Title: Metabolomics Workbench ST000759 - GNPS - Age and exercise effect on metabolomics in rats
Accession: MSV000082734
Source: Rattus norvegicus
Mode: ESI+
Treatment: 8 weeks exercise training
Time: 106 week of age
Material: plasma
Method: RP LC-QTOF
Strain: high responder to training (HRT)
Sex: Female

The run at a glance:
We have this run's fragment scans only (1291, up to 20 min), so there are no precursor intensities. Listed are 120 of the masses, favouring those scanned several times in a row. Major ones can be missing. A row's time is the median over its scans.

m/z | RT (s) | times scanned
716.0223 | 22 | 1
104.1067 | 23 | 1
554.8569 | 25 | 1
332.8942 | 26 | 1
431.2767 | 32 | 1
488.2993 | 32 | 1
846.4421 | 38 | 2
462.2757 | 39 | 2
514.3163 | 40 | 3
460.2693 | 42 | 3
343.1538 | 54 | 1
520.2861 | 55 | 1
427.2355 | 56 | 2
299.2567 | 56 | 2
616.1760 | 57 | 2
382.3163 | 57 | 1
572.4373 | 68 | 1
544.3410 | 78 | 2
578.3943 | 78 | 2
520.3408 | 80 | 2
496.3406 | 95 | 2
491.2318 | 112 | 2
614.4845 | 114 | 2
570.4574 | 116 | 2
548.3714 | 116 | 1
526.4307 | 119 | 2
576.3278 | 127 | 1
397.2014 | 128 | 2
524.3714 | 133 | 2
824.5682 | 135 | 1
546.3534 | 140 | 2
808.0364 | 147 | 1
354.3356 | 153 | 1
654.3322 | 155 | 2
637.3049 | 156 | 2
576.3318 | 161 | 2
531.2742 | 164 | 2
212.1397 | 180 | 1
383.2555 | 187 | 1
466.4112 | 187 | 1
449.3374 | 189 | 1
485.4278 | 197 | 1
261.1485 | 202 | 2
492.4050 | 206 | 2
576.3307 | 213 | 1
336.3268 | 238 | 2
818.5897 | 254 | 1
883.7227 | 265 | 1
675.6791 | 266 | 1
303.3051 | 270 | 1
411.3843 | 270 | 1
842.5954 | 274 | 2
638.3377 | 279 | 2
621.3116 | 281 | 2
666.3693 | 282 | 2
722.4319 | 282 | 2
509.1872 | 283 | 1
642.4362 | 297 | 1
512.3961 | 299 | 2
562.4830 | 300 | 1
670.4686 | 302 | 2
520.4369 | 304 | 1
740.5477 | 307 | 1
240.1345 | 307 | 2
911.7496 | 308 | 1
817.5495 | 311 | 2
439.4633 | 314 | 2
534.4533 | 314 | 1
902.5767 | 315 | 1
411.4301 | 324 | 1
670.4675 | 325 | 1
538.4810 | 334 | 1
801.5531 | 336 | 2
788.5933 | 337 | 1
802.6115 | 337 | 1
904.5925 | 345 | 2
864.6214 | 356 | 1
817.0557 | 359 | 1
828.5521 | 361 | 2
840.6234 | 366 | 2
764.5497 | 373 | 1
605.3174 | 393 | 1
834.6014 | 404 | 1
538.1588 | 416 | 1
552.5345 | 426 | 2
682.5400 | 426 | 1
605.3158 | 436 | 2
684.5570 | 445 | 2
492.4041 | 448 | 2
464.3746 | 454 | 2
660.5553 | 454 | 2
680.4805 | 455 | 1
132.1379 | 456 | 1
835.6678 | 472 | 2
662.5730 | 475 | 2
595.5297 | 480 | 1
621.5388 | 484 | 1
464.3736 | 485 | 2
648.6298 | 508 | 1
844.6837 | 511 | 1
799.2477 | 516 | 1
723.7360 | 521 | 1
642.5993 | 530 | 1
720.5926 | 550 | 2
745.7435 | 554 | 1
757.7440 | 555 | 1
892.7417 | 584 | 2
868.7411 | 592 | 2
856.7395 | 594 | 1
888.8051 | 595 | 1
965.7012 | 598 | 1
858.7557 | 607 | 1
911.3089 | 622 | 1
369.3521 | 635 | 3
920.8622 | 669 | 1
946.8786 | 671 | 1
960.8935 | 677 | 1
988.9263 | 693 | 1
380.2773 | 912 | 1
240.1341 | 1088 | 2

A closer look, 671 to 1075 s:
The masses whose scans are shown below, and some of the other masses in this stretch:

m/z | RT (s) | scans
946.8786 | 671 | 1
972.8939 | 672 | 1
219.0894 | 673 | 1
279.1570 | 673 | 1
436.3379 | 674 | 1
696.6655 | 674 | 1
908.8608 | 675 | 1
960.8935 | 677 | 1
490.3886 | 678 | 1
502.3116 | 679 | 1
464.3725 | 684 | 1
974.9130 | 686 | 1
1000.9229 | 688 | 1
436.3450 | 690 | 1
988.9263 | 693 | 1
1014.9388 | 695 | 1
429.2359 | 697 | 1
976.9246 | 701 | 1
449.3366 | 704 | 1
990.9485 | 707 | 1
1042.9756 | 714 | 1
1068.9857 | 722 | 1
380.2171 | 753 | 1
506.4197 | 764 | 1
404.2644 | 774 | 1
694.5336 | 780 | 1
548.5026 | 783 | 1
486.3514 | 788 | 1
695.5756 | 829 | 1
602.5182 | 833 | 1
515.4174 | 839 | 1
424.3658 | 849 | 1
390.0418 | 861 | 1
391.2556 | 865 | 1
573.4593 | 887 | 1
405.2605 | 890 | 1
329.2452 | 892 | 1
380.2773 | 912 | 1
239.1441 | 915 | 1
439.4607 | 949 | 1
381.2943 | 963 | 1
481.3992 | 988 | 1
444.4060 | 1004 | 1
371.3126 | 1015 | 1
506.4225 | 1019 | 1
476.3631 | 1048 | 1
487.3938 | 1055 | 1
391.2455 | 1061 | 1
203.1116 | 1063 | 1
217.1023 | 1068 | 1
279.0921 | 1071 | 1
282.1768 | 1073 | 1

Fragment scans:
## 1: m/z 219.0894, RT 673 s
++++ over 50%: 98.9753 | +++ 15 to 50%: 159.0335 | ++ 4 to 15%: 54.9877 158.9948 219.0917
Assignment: Likely metal adduct ion. Estimated probability 0.71.

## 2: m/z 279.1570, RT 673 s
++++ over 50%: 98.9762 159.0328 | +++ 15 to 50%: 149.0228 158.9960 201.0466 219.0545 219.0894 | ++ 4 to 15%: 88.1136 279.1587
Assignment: Probably not a sample metabolite as such: calcium adduct ion, CaC10H27N2O4+. Estimated probability 0.73.

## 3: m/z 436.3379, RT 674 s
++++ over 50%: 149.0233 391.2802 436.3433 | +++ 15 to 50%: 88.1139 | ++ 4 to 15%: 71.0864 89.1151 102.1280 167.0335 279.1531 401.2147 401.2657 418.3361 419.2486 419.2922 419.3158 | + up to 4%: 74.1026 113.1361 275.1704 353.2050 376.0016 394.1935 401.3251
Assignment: Losses from the precursor: C2H7N to 391.2802. Low-mass fragments fit 102.1280 C6H16N+, 71.0864 C5H11+.

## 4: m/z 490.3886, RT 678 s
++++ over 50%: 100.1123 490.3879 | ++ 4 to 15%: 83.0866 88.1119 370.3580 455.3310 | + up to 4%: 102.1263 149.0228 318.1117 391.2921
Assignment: C30H52NO4+; most likely C30H51NO4 as [M+H]+. No structure assigned. A better scan would help confirm this. Estimated probability 0.78.
Peak assignments:
  490.3879 precursor
  370.3580 C27H46+•
  149.0228 C8H5O3+
  100.1123 C6H14N+
  88.1119 C5H14N+
  83.0866 C6H11+

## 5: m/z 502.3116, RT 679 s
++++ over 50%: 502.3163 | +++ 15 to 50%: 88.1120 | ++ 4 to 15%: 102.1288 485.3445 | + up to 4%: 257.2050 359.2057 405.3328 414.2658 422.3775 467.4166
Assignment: Low-mass fragments fit 102.1288 C6H16N+, 88.1120 C5H14N+.

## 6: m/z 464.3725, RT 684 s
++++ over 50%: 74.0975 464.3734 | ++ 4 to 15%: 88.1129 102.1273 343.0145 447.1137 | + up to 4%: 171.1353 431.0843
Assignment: Best ion formula, uncertain: C28H50NO4+. Estimated probability 0.76. Likely class: Steroids and steroid derivatives.
Peak assignments:
  464.3734 precursor
  102.1273 C6H16N+
  88.1129 C5H14N+
  74.0975 C4H12N+

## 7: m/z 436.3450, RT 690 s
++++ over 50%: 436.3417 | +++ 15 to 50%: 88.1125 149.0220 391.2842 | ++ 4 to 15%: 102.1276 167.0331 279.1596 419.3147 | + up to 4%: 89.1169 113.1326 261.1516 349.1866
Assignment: Ion formula C26H46NO4+; adduct and structure open. Estimated probability 1.00. Likely class: Benzene and substituted derivatives.
Peak assignments:
  436.3417 precursor
  419.3147 C26H43O4+
  391.2842 C24H39O4+
  279.1596 C16H23O4+
  167.0331 C8H7O4+
  113.1326 C8H17+

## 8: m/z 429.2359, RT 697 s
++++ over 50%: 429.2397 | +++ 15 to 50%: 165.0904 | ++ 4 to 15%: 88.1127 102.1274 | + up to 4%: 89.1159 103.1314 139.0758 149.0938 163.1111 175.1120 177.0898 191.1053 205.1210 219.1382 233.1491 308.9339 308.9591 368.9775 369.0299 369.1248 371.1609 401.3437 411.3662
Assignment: Low-mass fragments fit 102.1274 C6H16N+, 88.1127 C5H14N+.

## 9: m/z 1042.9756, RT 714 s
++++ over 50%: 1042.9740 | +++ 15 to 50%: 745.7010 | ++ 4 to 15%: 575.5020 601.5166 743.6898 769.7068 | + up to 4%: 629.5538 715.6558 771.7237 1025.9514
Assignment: Ion formula C67H128NO6+; adduct and structure open. Estimated probability 0.93. Likely class: Glycerolipids.
Peak assignments:
  1042.9740 precursor
  1025.9514 C67H125O6+
  771.7237 C51H95O4+
  769.7068 C51H93O4+
  743.6898 C49H91O4+
  629.5538 C41H73O4+
  601.5166 C39H69O4+
  575.5020 C37H67O4+

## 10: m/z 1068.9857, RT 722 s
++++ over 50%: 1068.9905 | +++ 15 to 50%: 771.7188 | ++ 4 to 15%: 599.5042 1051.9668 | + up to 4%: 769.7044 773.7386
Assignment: C69H130NO6+; most likely C69H126O6 as [M+NH4]+. No structure assigned. Estimated probability 0.85. Likely class: Glycerolipids.
Peak assignments:
  1068.9905 precursor
  1051.9668 C69H127O6+
  773.7386 C51H97O4+
  771.7188 C51H95O4+
  769.7044 C51H93O4+
  599.5042 C39H67O4+

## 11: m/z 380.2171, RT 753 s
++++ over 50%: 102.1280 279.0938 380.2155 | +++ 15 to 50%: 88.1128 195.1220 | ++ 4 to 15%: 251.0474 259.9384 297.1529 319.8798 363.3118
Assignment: Low-mass fragments fit 102.1280 C6H16N+, 88.1128 C5H14N+.

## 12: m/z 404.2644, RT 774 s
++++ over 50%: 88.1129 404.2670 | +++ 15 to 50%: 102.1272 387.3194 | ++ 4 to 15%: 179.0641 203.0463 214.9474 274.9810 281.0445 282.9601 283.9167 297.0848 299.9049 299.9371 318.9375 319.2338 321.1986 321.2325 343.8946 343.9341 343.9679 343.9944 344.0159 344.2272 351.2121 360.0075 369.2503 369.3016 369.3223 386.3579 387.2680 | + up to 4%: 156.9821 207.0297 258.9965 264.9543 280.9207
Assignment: Low-mass fragments fit 102.1272 C6H16N+, 88.1129 C5H14N+.

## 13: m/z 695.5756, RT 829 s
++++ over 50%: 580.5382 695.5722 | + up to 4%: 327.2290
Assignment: Best ion formula, uncertain: C47H76NaO2+. This ion alone may not settle the call.

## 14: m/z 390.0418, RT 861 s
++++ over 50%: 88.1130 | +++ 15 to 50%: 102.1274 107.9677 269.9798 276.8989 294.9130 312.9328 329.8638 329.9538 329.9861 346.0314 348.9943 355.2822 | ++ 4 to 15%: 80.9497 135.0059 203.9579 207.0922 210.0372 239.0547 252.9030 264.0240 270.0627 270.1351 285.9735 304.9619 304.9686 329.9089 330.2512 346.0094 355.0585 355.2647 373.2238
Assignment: Low-mass fragments fit 102.1274 C6H16N+, 88.1130 C5H14N+.

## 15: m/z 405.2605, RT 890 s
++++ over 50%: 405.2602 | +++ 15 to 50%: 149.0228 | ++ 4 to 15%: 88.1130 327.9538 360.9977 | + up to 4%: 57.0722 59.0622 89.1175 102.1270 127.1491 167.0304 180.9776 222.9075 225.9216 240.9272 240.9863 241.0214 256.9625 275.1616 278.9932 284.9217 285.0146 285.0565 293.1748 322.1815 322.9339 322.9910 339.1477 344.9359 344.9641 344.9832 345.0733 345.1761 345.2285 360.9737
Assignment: Best ion formula, uncertain: C22H38NaO5+.

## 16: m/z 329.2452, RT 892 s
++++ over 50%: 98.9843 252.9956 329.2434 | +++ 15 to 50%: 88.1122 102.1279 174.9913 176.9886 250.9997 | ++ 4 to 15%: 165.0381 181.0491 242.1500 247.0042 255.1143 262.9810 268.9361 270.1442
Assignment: Low-mass fragments fit 102.1279 C6H16N+, 88.1122 C5H14N+.

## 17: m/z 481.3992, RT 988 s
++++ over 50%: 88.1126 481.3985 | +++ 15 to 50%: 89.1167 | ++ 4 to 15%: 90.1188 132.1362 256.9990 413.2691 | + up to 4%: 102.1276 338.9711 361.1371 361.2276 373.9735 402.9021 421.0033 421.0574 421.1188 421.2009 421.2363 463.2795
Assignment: Low-mass fragments fit 102.1276 C6H16N+, 88.1126 C5H14N+.

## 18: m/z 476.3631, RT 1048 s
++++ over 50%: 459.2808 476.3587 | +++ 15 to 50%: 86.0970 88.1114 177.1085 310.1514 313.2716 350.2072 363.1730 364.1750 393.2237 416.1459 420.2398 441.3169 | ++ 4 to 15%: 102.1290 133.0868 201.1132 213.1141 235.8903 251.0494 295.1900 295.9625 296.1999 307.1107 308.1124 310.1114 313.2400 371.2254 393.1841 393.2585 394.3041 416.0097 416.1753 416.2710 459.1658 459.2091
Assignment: Low-mass fragments fit 133.0868 C6H13O3+, 88.1114 C5H14N+, 86.0970 C5H12N+. Commonly read as 86.0970 (leucine or isoleucine immonium), though other structures fit.

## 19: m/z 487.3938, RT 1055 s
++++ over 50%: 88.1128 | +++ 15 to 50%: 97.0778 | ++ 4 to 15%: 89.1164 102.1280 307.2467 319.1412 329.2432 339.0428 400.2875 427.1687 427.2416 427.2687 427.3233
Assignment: Low-mass fragments fit 102.1280 C6H16N+, 88.1128 C5H14N+.

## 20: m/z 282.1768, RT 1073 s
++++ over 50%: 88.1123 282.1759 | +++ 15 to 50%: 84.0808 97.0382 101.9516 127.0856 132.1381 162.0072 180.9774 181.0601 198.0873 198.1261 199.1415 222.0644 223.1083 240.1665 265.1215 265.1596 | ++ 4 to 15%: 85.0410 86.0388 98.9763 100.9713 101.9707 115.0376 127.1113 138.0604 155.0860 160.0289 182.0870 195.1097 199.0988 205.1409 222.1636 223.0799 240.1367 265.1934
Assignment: Losses from the precursor: C2H2O to 240.1665. Low-mass fragments fit 132.1381 C7H18NO+.

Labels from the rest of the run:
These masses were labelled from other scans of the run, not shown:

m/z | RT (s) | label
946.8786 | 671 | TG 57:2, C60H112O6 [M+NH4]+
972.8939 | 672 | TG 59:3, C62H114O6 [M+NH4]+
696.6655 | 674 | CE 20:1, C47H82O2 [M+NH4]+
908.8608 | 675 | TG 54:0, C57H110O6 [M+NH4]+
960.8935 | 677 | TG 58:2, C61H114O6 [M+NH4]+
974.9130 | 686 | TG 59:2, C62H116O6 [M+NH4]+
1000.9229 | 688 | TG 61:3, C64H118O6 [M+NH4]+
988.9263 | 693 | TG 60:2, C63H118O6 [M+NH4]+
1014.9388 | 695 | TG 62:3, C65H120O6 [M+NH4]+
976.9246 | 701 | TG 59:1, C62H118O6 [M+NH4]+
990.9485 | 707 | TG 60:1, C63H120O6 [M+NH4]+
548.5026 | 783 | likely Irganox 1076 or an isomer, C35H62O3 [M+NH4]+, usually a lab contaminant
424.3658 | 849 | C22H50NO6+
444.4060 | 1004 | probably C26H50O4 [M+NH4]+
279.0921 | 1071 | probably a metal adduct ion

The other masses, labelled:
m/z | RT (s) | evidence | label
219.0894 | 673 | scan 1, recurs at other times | probably a metal adduct ion (perhaps background, or a peak's tail)
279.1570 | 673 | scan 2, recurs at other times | probably a calcium adduct ion (perhaps background, or a peak's tail)
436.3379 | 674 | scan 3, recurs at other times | unknown (perhaps background, or a peak's tail)
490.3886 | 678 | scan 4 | probably C30H51NO4 [M+H]+
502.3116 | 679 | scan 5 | unknown
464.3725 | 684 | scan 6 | tentatively C28H50NO4+
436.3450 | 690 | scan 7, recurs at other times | C26H46NO4+ (perhaps background, or a peak's tail)
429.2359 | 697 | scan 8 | unknown
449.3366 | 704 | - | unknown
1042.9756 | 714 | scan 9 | C67H128NO6+
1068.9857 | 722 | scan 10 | probably C69H126O6 [M+NH4]+
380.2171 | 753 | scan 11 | unknown
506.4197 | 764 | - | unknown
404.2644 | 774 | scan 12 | unknown
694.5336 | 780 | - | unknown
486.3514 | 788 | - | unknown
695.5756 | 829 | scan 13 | tentatively C47H76NaO2+
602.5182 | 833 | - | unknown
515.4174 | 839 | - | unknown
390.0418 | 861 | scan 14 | unknown
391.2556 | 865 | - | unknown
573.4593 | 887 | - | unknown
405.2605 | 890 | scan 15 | tentatively C22H38NaO5+
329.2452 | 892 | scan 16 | unknown
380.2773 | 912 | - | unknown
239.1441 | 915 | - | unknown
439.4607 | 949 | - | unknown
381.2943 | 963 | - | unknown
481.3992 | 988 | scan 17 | unknown
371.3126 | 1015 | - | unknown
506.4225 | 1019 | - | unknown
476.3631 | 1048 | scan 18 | unknown
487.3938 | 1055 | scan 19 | unknown
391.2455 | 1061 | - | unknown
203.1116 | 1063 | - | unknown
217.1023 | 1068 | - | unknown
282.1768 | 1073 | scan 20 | unknown